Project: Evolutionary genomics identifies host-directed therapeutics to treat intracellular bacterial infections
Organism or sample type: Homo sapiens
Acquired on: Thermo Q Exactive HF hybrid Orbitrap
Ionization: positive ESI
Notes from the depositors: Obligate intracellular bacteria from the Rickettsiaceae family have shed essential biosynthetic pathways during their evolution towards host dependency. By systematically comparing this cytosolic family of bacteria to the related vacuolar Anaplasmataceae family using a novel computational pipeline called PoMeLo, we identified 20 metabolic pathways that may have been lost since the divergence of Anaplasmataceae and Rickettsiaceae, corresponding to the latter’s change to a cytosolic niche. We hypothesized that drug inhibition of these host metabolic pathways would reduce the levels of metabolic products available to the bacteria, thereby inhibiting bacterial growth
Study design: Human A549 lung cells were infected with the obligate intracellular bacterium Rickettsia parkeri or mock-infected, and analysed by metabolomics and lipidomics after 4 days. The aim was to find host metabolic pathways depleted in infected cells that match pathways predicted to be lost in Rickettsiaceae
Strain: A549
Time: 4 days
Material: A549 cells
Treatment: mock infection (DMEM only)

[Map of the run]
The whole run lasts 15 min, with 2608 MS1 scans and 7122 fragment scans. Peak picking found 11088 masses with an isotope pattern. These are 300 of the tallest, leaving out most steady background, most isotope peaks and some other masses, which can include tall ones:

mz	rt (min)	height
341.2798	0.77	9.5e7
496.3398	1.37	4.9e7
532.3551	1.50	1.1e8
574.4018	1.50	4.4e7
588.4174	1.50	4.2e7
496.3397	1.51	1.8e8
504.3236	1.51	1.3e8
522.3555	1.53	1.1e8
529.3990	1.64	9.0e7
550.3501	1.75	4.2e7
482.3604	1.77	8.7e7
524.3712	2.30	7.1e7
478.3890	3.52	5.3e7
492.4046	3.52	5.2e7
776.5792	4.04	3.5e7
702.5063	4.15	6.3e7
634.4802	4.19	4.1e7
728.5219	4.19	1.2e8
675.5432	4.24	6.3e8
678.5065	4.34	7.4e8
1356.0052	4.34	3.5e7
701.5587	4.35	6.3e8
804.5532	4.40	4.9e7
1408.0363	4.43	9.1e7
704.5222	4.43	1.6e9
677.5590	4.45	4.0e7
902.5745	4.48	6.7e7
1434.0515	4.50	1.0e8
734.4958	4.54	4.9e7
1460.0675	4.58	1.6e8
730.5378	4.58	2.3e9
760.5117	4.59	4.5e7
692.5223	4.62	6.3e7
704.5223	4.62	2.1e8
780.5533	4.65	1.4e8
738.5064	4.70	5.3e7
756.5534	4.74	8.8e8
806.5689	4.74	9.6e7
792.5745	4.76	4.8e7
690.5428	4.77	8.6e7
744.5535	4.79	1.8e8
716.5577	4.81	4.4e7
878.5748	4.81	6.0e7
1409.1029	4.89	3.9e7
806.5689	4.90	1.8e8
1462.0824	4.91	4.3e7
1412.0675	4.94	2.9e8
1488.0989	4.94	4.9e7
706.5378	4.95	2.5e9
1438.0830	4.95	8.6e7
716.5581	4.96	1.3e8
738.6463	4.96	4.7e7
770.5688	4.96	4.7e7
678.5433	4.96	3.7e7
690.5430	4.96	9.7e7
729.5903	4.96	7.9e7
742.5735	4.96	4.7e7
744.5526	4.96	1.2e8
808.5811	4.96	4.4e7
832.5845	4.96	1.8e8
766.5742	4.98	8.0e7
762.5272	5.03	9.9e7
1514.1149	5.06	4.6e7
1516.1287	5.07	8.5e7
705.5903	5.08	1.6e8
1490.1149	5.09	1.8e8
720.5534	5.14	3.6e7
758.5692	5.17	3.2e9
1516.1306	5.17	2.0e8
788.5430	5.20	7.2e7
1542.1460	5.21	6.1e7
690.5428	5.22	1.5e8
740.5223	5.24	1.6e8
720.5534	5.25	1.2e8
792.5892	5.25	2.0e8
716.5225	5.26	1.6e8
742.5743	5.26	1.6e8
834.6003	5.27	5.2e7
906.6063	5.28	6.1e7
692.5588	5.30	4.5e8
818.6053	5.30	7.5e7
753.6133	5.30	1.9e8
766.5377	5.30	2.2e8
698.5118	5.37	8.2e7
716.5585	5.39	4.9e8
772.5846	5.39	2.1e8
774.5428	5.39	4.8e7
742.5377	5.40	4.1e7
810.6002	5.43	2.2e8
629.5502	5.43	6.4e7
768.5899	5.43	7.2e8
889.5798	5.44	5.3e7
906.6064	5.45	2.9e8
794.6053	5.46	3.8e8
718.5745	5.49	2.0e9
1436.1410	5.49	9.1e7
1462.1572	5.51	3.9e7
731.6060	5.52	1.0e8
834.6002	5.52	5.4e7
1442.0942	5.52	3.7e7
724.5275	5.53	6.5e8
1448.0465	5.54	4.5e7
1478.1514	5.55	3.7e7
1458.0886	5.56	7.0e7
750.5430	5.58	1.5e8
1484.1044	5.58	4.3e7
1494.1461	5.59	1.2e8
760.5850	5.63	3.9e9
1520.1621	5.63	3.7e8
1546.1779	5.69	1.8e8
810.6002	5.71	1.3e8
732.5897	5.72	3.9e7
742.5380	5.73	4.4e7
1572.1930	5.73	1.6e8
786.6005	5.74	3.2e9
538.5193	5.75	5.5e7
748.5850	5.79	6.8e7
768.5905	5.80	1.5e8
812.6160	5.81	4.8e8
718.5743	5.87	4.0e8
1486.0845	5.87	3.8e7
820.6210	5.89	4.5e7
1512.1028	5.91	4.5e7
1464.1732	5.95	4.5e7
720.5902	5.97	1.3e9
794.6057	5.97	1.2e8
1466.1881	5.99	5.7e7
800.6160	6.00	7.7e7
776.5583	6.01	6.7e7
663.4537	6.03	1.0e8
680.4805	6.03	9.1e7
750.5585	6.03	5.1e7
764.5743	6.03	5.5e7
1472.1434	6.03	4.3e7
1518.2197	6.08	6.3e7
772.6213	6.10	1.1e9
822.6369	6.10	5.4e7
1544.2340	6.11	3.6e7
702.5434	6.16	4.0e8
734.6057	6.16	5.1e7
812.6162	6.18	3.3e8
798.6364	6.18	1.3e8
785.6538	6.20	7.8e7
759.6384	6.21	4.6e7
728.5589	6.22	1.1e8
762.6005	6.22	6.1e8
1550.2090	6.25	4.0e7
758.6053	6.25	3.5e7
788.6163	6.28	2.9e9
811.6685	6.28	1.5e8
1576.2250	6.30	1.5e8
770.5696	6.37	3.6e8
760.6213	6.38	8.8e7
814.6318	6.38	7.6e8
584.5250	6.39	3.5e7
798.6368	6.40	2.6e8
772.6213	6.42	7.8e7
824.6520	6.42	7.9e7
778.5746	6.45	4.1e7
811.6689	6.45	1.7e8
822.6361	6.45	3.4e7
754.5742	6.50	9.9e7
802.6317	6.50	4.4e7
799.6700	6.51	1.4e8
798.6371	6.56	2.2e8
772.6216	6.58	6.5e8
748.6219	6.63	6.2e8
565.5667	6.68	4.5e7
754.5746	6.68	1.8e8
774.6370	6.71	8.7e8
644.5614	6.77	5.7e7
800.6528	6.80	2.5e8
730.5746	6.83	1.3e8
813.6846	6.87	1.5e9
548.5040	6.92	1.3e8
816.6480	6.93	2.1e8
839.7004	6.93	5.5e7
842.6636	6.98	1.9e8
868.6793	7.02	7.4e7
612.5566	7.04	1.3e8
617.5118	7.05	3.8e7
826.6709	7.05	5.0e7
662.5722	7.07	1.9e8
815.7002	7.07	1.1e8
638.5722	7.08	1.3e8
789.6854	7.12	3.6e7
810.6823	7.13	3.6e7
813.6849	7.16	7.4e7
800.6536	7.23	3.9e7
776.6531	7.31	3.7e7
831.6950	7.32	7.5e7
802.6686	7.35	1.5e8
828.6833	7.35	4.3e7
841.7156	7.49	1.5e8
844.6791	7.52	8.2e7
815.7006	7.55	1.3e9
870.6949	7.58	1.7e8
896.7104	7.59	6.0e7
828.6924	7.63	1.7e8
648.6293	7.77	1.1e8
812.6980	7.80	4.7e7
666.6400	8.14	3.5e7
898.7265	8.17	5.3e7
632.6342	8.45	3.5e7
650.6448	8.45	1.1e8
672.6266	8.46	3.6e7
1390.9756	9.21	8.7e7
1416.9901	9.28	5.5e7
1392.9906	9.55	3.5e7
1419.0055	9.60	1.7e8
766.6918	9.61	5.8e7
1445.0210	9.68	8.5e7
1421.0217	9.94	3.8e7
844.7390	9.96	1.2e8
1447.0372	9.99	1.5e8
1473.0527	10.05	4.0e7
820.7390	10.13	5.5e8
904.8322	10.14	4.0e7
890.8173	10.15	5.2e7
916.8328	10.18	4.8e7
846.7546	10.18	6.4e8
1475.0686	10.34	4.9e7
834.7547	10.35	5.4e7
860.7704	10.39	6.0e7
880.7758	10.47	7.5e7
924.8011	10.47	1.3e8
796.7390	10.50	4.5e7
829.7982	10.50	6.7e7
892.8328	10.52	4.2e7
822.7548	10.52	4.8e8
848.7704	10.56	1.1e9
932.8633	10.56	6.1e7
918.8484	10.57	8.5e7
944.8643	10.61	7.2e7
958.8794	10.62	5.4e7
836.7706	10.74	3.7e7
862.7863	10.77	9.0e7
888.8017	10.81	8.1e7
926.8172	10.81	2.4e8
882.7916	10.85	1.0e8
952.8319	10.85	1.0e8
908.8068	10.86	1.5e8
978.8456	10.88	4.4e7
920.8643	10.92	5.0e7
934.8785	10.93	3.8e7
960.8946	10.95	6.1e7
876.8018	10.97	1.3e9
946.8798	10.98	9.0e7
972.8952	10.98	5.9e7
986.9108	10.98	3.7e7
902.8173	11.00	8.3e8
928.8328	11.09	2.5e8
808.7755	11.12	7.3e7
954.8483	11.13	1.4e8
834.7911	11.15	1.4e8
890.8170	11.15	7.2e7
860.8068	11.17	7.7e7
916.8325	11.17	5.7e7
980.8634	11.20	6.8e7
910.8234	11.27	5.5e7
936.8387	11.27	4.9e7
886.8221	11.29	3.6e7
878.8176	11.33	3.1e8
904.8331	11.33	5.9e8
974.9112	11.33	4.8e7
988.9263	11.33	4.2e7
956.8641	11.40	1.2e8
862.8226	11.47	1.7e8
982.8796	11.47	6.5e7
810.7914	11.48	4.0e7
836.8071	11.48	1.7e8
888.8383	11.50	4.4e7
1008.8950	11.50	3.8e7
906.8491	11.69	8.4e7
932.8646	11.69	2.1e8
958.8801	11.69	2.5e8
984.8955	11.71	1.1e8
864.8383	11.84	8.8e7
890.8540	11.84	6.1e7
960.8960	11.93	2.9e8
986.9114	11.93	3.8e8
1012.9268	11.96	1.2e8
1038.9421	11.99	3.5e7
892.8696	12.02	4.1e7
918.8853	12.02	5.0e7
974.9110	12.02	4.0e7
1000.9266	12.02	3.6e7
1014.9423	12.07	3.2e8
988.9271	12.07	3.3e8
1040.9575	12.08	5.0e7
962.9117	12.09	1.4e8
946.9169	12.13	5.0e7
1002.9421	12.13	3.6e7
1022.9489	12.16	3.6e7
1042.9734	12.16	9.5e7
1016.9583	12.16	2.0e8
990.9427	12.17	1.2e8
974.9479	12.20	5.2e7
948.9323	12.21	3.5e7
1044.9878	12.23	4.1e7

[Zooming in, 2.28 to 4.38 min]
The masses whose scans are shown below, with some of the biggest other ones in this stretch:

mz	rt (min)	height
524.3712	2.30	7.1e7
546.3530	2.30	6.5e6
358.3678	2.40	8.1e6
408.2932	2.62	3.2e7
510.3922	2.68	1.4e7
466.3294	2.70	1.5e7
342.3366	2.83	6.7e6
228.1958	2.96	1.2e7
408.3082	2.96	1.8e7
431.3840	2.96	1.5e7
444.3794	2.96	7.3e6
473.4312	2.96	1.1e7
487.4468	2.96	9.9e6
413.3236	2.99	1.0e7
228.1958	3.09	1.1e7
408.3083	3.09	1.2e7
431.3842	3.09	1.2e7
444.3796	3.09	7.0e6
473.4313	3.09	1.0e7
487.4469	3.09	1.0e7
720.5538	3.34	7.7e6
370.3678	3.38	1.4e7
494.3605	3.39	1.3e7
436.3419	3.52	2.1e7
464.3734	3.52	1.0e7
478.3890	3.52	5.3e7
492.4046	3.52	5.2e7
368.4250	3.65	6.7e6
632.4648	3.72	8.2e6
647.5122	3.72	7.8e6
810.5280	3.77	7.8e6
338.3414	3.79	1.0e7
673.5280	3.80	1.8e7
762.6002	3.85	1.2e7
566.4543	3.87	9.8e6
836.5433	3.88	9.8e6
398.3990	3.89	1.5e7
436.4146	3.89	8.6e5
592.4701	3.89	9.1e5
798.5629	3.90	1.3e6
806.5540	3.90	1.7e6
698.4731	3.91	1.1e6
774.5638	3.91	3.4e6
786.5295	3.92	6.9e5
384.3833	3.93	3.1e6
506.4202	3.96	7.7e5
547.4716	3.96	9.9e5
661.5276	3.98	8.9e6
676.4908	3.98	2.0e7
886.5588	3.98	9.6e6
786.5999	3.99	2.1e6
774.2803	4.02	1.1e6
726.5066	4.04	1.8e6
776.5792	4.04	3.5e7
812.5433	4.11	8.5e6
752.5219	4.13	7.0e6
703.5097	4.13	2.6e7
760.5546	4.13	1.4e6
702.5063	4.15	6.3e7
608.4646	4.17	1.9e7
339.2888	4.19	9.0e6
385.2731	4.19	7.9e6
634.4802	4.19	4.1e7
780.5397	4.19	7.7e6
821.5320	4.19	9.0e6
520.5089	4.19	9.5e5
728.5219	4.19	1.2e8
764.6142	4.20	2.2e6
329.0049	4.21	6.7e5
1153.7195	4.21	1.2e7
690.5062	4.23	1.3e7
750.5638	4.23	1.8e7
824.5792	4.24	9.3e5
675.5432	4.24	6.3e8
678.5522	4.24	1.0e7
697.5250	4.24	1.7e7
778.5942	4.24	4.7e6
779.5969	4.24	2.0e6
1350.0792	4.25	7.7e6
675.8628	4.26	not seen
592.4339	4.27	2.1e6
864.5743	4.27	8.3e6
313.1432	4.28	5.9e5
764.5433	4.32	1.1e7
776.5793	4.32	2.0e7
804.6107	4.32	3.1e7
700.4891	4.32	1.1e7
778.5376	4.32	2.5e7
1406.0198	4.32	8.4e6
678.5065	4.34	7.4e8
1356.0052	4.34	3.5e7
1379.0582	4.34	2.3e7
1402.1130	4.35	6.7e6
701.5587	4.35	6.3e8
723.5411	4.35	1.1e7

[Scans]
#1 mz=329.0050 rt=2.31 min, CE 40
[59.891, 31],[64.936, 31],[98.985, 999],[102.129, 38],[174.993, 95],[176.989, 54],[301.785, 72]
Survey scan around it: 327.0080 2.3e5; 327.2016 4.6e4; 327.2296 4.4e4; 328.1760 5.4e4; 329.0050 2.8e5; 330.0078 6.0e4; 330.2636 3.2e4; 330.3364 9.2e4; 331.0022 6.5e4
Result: Ion formula probably C9H19Cl3O4P+. The selected precursor is its M+2 isotope peak.

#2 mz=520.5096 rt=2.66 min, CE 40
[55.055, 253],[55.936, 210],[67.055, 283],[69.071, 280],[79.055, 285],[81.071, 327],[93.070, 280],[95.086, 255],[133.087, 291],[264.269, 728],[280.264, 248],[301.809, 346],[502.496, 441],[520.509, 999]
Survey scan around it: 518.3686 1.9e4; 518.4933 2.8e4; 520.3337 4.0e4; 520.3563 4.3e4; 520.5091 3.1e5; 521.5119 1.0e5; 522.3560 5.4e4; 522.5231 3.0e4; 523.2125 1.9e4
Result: Level 3: Cer 18:1;O2/16:0 | C34H67NO3 | [M+H-H2O]+.
Peak formulas, by exact mass: 55.055 = C4H7+; 67.055 = C5H7+; 69.071 = C5H9+; 79.055 = C6H7+; 81.071 = C6H9+; 93.070 = C7H9+; 95.086 = C7H11+; 520.509 = C34H66NO2+ precursor

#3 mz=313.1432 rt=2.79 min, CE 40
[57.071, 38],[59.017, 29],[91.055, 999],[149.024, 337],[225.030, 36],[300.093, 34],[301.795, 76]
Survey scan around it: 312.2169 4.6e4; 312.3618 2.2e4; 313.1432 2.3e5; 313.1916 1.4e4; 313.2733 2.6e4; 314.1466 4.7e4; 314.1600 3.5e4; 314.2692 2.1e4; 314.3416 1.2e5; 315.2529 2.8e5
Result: Likely Benzyl butyl phthalate, CCCCOC(=O)c1ccccc1C(=O)OCc1ccccc1 or a close isomer (C19H20O4, [M+H]+).
Peak formulas, by exact mass: 91.055 = C7H7+; 149.024 = C8H5O3+ (loss of C11H16O)

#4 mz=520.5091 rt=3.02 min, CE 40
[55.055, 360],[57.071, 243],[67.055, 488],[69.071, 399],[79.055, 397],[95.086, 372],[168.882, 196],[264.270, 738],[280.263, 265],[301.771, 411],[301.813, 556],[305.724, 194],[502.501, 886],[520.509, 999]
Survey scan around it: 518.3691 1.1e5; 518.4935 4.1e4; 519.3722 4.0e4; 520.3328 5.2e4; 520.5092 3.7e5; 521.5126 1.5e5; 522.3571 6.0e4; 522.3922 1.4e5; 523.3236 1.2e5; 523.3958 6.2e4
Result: The fragments point to ceramide: Cer 18:1;O2/16:0, C34H67NO3, [M+H-H2O]+. Double-bond positions are not determined.
Peak formulas, by exact mass: 55.055 = C4H7+; 57.071 = C4H9+; 67.055 = C5H7+; 69.071 = C5H9+; 79.055 = C6H7+; 95.086 = C7H11+; 264.270 = C18H34N+; 502.501 = C34H64NO+ (loss of H2O); 520.509 = C34H66NO2+ precursor

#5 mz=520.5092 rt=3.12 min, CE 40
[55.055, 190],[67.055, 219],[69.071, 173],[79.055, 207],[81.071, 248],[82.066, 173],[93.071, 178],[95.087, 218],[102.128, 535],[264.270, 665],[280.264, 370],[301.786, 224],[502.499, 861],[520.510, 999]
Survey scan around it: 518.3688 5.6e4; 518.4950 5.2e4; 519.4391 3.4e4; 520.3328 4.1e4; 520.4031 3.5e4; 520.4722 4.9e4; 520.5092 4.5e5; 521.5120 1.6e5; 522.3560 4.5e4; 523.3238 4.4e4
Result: Lipid: Cer 18:1;O2/16:0 (C34H67NO3, [M+H-H2O]+).
Peak formulas, by exact mass: 55.055 = C4H7+; 67.055 = C5H7+; 69.071 = C5H9+; 79.055 = C6H7+; 81.071 = C6H9+; 82.066 = C5H8N+; 93.071 = C7H9+; 95.087 = C7H11+; 102.128 = C6H16N+; 264.270 = C18H34N+; 520.510 = C34H66NO2+ precursor

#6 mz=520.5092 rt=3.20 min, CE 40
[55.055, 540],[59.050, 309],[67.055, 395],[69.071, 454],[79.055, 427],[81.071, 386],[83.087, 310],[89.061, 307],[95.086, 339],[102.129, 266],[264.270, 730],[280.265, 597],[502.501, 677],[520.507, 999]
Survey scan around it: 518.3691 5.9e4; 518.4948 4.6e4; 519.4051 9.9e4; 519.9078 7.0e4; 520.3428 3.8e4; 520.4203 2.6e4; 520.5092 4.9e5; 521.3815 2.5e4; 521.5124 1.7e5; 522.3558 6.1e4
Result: [M+H-H2O]+ of Cer 18:1;O2/16:0, C34H67NO3 (rule-based lipid annotation). Double-bond positions are not determined.
Peak formulas, by exact mass: 55.055 = C4H7+; 59.050 = C3H7O+; 67.055 = C5H7+; 69.071 = C5H9+; 79.055 = C6H7+; 81.071 = C6H9+; 83.087 = C6H11+; 95.086 = C7H11+; 102.129 = C6H16N+; 264.270 = C18H34N+; 280.265 = C18H34NO+; 502.501 = C34H64NO+ (loss of H2O); 520.507 = C34H66NO2+ precursor

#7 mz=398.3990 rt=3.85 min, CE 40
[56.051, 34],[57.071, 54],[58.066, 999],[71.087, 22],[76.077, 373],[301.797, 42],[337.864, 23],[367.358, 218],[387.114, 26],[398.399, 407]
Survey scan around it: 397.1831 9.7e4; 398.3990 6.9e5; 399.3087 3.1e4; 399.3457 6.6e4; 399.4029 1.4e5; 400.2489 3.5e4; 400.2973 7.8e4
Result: Likely formula C25H51NO2 ([M+H]+, ion C25H52NO2+). Class: Fatty Acyls.
Peak formulas, by exact mass: 57.071 = C4H9+; 58.066 = C3H8N+; 76.077 = C3H10NO+; 398.399 = C25H52NO2+ precursor

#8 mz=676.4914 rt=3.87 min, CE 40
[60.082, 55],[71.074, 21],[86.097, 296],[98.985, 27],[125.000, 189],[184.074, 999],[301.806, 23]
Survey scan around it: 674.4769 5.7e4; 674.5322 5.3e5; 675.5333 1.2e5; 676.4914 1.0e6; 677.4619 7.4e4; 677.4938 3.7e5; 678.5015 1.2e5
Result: Level 3: PC 28:1 | C36H70NO8P | [M+H]+.
Peak formulas, by exact mass: 60.082 = C3H10N+; 86.097 = C5H12N+; 125.000 = C2H6O4P+; 184.074 = C5H15NO4P+

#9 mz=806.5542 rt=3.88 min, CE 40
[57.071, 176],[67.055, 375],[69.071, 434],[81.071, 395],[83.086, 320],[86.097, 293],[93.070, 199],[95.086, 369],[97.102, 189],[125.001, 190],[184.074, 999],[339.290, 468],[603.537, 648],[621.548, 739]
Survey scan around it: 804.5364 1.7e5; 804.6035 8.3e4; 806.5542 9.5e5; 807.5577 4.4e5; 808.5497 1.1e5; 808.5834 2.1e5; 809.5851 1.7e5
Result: Lipid PS 36:1;O (C42H80NO11P, [M+H]+); chains and positions are not fixed.
Peak formulas, by exact mass: 57.071 = C4H9+; 67.055 = C5H7+; 69.071 = C5H9+; 81.071 = C6H9+; 83.086 = C6H11+; 86.097 = C5H12N+; 93.070 = C7H9+; 95.086 = C7H11+; 97.102 = C7H13+; 125.001 = C2H6O4P+; 184.074 = C5H15NO4P+; 603.537 = C39H71O4+; 621.548 = C39H73O5+ (loss of C3H8NO6P)

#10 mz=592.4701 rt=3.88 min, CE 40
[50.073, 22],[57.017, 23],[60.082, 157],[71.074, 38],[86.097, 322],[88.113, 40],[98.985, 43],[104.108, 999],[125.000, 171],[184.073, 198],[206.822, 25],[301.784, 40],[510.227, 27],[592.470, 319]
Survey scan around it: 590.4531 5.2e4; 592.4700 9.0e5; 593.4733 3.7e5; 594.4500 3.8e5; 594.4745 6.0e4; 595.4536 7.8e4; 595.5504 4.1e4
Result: Lipid LPC O-24:1 (C32H66NO6P, [M+H]+); chains and positions are not fixed.
Peak formulas, by exact mass: 60.082 = C3H10N+; 86.097 = C5H12N+; 98.985 = H4O4P+; 104.108 = C5H14NO+; 125.000 = C2H6O4P+; 592.470 = C32H67NO6P+ precursor

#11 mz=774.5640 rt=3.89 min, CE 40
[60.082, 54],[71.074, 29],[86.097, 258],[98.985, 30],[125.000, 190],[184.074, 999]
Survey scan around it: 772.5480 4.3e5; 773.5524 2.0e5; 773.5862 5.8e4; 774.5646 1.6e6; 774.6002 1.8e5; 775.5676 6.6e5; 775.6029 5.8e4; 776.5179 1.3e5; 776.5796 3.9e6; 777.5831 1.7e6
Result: Ion formula C42H81NO9P+; adduct and structure open. Class: Glycerophospholipids.
Peak formulas, by exact mass: 60.082 = C3H10N+; 86.097 = C5H12N+; 125.000 = C2H6O4P+; 184.074 = C5H15NO4P+

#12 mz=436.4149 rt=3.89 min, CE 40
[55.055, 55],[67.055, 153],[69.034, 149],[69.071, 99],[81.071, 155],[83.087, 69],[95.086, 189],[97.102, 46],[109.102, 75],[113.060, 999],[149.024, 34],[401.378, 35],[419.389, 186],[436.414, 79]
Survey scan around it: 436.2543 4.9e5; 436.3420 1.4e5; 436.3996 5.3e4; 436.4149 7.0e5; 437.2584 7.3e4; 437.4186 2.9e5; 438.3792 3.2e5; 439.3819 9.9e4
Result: Ion formula probably C28H54NO2+.
Peak formulas, by exact mass: 55.055 = C4H7+; 67.055 = C5H7+; 69.034 = C4H5O+; 69.071 = C5H9+; 81.071 = C6H9+; 83.087 = C6H11+; 95.086 = C7H11+; 97.102 = C7H13+; 109.102 = C8H13+; 113.060 = C6H9O2+; 436.414 = C28H54NO2+ precursor

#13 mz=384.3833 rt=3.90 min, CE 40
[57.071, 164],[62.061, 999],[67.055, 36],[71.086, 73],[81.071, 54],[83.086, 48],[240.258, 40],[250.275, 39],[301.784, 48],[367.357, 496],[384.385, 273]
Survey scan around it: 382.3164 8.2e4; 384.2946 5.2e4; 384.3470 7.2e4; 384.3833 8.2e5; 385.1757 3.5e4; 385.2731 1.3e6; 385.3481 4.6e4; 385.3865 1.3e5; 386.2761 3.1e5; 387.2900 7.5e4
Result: N-acylethanolamine; NAE 22:0; C24H49NO2; [M+H]+. The spectrum gives chain length, not branching or attachment site.
Peak formulas, by exact mass: 57.071 = C4H9+; 62.061 = C2H8NO+; 71.086 = C5H11+; 81.071 = C6H9+; 83.086 = C6H11+; 384.385 = C24H50NO2+ precursor

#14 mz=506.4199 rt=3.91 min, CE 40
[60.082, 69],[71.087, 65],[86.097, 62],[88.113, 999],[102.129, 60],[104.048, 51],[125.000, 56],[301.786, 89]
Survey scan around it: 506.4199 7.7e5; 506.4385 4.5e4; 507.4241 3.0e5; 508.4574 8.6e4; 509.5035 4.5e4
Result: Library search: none. Tentative formulas, best first: C31H56NO4+, score 0.69. The first would be C31H55NO4 as [M+H]+. Assuming C31H56NO4+: assigned ions: 102.129 C6H16N+, 88.113 C5H14N+, 86.097 C5H12N+, 71.087 C5H11+, 60.082 C3H10N+.

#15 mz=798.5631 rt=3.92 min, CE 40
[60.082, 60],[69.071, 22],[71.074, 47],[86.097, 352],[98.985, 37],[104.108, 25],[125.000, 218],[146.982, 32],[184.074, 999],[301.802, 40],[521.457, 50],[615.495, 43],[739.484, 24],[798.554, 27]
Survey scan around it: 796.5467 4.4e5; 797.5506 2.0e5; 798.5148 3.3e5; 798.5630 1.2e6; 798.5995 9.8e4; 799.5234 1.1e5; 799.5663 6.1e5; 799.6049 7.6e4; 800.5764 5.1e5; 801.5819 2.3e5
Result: Ion formula C42H82NNaO9P+; adduct and structure open. Class: Glycerophospholipids. Another ion of the same compound would help confirm this.
Peak formulas, by exact mass: 60.082 = C3H10N+; 86.097 = C5H12N+; 521.457 = C31H62NaO4+; 615.495 = C39H68O3P+

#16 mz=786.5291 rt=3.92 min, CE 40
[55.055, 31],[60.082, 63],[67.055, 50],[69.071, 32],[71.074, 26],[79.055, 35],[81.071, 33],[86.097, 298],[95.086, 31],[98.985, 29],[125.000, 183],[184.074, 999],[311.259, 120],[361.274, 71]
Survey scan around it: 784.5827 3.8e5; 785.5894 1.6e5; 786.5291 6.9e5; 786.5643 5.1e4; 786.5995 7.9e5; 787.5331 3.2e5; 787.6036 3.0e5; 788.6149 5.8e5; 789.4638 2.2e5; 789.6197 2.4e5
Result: Likely the lipid PC 34:4;O2 (C42H76NO10P, [M+H]+). The spectrum may be mixed.
Peak formulas, by exact mass: 60.082 = C3H10N+; 67.055 = C5H7+; 86.097 = C5H12N+; 125.000 = C2H6O4P+; 184.074 = C5H15NO4P+

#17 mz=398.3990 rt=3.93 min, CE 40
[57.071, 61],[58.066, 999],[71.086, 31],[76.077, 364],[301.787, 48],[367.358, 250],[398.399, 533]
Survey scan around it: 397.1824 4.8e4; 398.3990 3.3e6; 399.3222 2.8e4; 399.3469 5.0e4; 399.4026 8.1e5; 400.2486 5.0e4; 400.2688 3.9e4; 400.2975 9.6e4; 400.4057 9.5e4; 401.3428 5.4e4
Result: Likely formula C25H51NO2 ([M+H]+, ion C25H52NO2+). Class: Fatty Acyls.
Peak formulas, by exact mass: 57.071 = C4H9+; 58.066 = C3H8N+; 76.077 = C3H10NO+; 398.399 = C25H52NO2+ precursor

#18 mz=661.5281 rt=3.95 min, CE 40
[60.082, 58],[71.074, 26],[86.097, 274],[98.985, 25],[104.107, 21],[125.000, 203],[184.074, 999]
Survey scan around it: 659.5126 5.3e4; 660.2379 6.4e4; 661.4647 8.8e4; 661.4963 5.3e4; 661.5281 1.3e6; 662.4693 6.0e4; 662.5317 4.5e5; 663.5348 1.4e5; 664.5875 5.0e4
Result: [M+H]+ of SM 31:1;O2, C36H73N2O6P (rule-based lipid annotation).
Peak formulas, by exact mass: 60.082 = C3H10N+; 86.097 = C5H12N+; 125.000 = C2H6O4P+; 184.074 = C5H15NO4P+

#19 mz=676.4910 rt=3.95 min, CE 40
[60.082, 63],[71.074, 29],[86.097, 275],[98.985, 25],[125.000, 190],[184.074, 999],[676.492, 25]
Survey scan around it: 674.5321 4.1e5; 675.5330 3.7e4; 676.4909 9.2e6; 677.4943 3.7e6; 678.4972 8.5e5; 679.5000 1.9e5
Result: phosphatidylcholine; PC 28:1; C36H70NO8P; [M+H]+.
Peak formulas, by exact mass: 60.082 = C3H10N+; 86.097 = C5H12N+; 125.000 = C2H6O4P+; 184.074 = C5H15NO4P+; 676.492 = C36H71NO8P+ precursor

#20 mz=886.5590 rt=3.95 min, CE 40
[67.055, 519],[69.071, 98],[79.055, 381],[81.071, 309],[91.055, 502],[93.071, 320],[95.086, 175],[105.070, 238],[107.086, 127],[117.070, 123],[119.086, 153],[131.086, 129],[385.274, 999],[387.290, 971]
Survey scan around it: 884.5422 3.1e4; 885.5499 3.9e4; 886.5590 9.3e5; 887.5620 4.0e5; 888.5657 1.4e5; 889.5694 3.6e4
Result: Ion formula C50H81NO10P+; adduct and structure open. Class: Glycerophospholipids.
Peak formulas, by exact mass: 67.055 = C5H7+; 69.071 = C5H9+; 79.055 = C6H7+; 81.071 = C6H9+; 91.055 = C7H7+; 93.071 = C7H9+; 95.086 = C7H11+; 105.070 = C8H9+; 107.086 = C8H11+; 117.070 = C9H9+; 119.086 = C9H11+; 131.086 = C10H11+; 385.274 = C18H42O6P+

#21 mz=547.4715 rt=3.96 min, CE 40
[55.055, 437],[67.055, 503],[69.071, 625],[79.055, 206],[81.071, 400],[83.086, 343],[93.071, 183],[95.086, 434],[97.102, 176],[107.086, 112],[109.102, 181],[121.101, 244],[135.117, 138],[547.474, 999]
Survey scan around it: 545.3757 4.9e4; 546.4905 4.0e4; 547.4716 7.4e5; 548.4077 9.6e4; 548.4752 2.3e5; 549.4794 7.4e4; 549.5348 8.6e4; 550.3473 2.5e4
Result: Ion formula C35H63O4+; adduct and structure open. Class: Glycerolipids.
Peak formulas, by exact mass: 55.055 = C4H7+; 67.055 = C5H7+; 69.071 = C5H9+; 79.055 = C6H7+; 81.071 = C6H9+; 83.086 = C6H11+; 93.071 = C7H9+; 95.086 = C7H11+; 97.102 = C7H13+; 107.086 = C8H11+; 109.102 = C8H13+; 121.101 = C9H13+; 135.117 = C10H15+; 547.474 = C35H63O4+ precursor

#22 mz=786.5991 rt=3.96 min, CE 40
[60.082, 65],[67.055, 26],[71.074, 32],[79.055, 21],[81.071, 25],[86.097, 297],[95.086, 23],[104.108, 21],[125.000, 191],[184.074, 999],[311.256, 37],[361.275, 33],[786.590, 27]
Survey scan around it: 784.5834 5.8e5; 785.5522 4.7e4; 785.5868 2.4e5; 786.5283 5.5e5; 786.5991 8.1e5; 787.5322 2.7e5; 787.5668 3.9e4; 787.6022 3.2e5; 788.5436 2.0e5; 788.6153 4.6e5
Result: Level 3: PC 36:2 | C44H84NO8P | [M+H]+. Sum composition; the individual chains are not resolved.
Peak formulas, by exact mass: 60.082 = C3H10N+; 86.097 = C5H12N+; 125.000 = C2H6O4P+; 184.074 = C5H15NO4P+

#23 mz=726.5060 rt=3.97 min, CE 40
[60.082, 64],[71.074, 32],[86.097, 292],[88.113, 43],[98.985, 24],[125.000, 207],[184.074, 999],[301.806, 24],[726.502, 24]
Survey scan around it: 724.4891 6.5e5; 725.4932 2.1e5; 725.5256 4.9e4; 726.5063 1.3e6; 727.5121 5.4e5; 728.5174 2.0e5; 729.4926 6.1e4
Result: Level 3: PC 32:4 | C40H72NO8P | [M+H]+.
Peak formulas, by exact mass: 60.082 = C3H10N+; 86.097 = C5H12N+; 88.113 = C5H14N+; 125.000 = C2H6O4P+; 184.074 = C5H15NO4P+

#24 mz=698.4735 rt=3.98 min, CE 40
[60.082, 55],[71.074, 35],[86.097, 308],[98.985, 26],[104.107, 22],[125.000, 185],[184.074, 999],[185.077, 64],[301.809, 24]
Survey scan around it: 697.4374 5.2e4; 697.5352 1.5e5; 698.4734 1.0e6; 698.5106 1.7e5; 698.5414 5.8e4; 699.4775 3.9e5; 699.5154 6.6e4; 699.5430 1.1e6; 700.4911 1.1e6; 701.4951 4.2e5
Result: Ion formula C36H70NNaO8P+; adduct and structure open. Class: Glycerophospholipids. Another ion of the same compound would help confirm this.
Peak formulas, by exact mass: 60.082 = C3H10N+; 86.097 = C5H12N+

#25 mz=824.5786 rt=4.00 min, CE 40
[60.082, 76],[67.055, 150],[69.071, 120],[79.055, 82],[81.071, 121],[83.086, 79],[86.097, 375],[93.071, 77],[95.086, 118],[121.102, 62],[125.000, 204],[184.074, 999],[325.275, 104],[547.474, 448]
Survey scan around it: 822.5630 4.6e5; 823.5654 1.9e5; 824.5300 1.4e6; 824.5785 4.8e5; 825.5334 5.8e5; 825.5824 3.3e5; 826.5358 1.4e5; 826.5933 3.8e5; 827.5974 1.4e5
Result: Ion formula C44H84NNaO9P+; adduct and structure open. Class: Glycerophospholipids. Another ion of the same compound would help confirm this.
Peak formulas, by exact mass: 60.082 = C3H10N+; 67.055 = C5H7+; 69.071 = C5H9+; 79.055 = C6H7+; 81.071 = C6H9+; 83.086 = C6H11+; 86.097 = C5H12N+; 93.071 = C7H9+; 95.086 = C7H11+; 121.102 = C9H13+; 325.275 = C20H37O3+

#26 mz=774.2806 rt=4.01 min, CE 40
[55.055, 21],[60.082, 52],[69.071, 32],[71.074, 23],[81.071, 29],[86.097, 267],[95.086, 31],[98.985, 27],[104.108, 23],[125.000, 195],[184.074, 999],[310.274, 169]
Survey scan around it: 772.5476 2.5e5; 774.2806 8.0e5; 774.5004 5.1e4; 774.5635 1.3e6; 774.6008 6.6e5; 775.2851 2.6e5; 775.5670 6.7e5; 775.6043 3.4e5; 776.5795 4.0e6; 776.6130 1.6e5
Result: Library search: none. No confident formula. Low-mass fragments fit 86.097 C5H12N+, 60.082 C3H10N+. The spectrum may be mixed.

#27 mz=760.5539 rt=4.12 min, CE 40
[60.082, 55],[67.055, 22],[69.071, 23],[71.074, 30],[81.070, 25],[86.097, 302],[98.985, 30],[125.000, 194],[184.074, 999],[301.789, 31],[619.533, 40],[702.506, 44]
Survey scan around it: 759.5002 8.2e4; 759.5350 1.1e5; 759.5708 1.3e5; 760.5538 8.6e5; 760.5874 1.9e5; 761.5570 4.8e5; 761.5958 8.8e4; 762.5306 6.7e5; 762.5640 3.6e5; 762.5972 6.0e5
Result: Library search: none. No confident formula. Low-mass fragments fit 86.097 C5H12N+, 60.082 C3H10N+.

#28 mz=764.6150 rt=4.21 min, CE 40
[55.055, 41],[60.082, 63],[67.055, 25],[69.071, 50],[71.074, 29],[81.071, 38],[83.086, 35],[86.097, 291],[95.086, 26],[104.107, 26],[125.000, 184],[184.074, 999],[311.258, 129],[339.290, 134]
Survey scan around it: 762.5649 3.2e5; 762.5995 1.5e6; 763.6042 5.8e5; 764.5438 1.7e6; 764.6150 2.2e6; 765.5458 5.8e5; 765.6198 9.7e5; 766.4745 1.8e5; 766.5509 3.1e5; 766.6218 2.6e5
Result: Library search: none. No confident formula. Low-mass fragments fit 86.097 C5H12N+, 60.082 C3H10N+.

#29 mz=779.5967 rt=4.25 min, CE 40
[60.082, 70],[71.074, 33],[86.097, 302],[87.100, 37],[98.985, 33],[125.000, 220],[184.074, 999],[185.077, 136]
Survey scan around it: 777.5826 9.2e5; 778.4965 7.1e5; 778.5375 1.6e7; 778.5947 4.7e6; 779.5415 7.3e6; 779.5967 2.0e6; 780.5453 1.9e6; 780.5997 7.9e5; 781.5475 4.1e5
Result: Ion formula probably C42H85NO9P+. Class: Glycerophospholipids. The selected precursor is its M+1 isotope peak. The spectrum may be mixed.

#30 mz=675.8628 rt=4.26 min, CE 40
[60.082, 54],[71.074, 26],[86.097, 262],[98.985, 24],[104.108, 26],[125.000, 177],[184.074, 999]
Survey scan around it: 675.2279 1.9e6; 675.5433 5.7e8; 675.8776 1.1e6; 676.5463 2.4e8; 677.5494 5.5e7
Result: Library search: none. No confident formula. Low-mass fragments fit 86.097 C5H12N+, 60.082 C3H10N+.

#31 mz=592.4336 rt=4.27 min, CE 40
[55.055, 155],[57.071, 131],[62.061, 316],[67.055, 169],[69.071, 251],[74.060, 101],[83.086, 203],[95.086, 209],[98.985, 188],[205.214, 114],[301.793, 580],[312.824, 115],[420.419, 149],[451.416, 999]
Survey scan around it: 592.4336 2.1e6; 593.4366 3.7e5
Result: Tentatively the lipid LPE 26:1 (C31H62NO7P, [M+H]+).
Peak formulas, by exact mass: 55.055 = C4H7+; 57.071 = C4H9+; 62.061 = C2H8NO+; 67.055 = C5H7+; 69.071 = C5H9+; 74.060 = C3H8NO+; 83.086 = C6H11+; 95.086 = C7H11+; 98.985 = H4O4P+; 451.416 = C29H55O3+ (loss of C2H8NO4P)

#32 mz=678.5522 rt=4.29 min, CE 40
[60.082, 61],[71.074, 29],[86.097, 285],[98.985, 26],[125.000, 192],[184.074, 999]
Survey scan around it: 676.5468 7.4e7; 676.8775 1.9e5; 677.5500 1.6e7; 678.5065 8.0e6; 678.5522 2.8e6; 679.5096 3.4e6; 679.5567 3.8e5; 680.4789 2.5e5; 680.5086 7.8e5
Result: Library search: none. No confident formula. Low-mass fragments fit 86.097 C5H12N+, 60.082 C3H10N+. The spectrum may be mixed.

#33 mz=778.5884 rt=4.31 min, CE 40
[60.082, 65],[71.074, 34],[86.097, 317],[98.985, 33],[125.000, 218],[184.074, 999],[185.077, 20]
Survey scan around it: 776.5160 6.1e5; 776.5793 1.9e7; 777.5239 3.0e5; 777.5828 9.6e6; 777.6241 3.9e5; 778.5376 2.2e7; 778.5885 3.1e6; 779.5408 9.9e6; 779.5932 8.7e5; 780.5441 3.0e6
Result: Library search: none. No confident formula. Low-mass fragments fit 86.097 C5H12N+, 60.082 C3H10N+. The spectrum may be mixed.

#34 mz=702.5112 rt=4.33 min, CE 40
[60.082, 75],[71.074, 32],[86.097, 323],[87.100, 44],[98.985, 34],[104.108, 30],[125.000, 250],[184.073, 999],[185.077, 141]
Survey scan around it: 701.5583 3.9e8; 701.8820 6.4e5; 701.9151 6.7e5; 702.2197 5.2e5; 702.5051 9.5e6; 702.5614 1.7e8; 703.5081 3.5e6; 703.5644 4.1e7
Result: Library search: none. No confident formula. Low-mass fragments fit 86.097 C5H12N+, 60.082 C3H10N+. The spectrum may be mixed.

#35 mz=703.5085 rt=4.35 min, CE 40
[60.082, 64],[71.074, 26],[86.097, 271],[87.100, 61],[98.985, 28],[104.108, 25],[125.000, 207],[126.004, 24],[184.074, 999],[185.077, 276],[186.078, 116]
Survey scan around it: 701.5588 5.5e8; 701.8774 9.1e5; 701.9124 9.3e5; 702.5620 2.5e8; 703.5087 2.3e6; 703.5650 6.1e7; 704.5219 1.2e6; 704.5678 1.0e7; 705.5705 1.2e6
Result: Lipid PC 30:2 (C38H72NO8P, [M+H]+); chains and positions are not fixed. The selected precursor is its M+1 isotope peak. The spectrum may be mixed.

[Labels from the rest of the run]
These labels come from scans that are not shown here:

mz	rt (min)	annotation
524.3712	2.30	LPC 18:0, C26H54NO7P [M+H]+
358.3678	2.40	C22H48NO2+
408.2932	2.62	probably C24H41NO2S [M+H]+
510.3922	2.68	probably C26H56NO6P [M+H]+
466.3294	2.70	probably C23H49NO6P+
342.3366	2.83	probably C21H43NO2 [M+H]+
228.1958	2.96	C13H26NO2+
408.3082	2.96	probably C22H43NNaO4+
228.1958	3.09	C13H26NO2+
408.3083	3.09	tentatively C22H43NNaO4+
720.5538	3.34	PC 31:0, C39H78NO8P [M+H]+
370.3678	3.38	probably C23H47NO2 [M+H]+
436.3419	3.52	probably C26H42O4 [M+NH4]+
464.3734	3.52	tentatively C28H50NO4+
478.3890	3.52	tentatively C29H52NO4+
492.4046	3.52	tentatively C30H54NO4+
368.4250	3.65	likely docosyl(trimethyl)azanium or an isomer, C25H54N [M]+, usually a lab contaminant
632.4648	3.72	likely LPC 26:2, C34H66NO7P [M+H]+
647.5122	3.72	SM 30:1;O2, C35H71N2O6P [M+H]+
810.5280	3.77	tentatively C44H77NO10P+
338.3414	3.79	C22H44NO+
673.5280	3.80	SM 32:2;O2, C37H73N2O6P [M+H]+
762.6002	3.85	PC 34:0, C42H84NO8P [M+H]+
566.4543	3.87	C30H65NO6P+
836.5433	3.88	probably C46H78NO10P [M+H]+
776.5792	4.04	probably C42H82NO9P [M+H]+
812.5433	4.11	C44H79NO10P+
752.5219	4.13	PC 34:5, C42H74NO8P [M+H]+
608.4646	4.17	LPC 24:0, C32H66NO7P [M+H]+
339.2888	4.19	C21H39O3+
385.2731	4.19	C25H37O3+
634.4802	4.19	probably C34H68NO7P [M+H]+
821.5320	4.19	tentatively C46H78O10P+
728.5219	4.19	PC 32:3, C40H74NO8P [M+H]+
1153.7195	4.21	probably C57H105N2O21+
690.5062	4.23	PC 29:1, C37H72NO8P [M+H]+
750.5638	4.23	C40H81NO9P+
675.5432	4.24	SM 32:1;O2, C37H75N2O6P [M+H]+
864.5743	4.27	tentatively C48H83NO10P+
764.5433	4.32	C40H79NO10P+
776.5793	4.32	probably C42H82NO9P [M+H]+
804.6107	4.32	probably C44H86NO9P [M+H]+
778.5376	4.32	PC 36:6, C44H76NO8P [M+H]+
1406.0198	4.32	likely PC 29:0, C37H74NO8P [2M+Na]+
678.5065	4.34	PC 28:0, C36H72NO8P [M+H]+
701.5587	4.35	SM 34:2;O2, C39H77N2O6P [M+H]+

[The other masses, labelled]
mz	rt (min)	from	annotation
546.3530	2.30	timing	probably [M+Na]+ of the molecule that gives 524.3712 (LPC 18:0)
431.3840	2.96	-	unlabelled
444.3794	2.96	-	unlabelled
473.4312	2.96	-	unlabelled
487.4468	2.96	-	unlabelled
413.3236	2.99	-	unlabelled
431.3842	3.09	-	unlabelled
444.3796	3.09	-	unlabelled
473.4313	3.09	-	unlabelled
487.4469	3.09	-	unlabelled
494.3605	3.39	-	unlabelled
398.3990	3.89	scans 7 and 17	probably C25H51NO2 [M+H]+
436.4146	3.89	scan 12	tentatively C28H54NO2+
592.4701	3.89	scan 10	LPC O-24:1, C32H66NO6P [M+H]+
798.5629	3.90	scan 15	probably C42H82NNaO9P+
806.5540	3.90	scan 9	PS 36:1;O, C42H80NO11P [M+H]+
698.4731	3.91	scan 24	probably C36H70NNaO8P+
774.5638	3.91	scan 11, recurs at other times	C42H81NO9P+ (perhaps background, or a peak's tail)
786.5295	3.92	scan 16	likely PC 34:4;O2, C42H76NO10P [M+H]+ (the spectrum may be mixed)
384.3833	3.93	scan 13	NAE 22:0, C24H49NO2 [M+H]+
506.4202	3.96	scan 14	unlabelled
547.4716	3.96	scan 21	C35H63O4+
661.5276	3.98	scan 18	SM 31:1;O2, C36H73N2O6P [M+H]+
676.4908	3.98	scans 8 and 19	PC 28:1, C36H70NO8P [M+H]+
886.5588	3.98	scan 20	C50H81NO10P+
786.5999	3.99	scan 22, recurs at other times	PC 36:2, C44H84NO8P [M+H]+ (perhaps background, or a peak's tail)
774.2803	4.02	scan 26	unlabelled
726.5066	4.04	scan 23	PC 32:4, C40H72NO8P [M+H]+
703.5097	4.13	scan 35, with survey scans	probably an isotope peak of 702.5063
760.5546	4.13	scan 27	unlabelled
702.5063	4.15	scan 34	unlabelled
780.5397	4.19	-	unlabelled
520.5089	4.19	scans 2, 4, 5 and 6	Cer 18:1;O2/16:0, C34H67NO3 [M+H-H2O]+
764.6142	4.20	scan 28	unlabelled
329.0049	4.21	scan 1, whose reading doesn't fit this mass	unlabelled
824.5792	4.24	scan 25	probably C44H84NNaO9P+
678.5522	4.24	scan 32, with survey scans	probably an isotope peak of 675.5432
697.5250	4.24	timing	probably [M+Na]+ of the molecule that gives 675.5432 (SM 32:1;O2)
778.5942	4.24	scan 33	unlabelled
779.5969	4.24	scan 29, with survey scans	probably an isotope peak of 778.5942
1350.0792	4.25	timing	probably [2M+H]+ of the molecule that gives 675.5432 (SM 32:1;O2)
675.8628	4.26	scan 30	unlabelled
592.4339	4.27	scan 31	tentatively LPE 26:1, C31H62NO7P [M+H]+
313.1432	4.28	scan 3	likely Benzyl butyl phthalate or an isomer, C19H20O4 [M+H]+, usually a lab contaminant
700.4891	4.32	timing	probably [M+Na]+ of the molecule that gives 678.5065 (PC 28:0)
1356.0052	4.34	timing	probably [2M+H]+ of the molecule that gives 678.5065 (PC 28:0)
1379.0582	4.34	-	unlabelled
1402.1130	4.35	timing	probably [2M+H]+ of the molecule that gives 701.5587 (SM 34:2;O2)
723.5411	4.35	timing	probably [M+Na]+ of the molecule that gives 701.5587 (SM 34:2;O2)

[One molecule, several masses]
- At 2.30 min, 2 masses probably come from one molecule, LPC 18:0 (C26H54NO7P): 524.3712 [M+H]+ and 546.3530 [M+Na]+.
- At 4.24 min, 3 masses probably come from one molecule, SM 32:1;O2 (C37H75N2O6P): 675.5432 [M+H]+, 697.5250 [M+Na]+ and 1350.0792 [2M+H]+.
- At 4.34 min, 3 masses probably come from one molecule, PC 28:0 (C36H72NO8P): 678.5065 [M+H]+, 700.4891 [M+Na]+ and 1356.0052 [2M+H]+.
- At 4.35 min, 3 masses probably come from one molecule, SM 34:2;O2 (C39H77N2O6P): 701.5587 [M+H]+, 723.5411 [M+Na]+ and 1402.1130 [2M+H]+.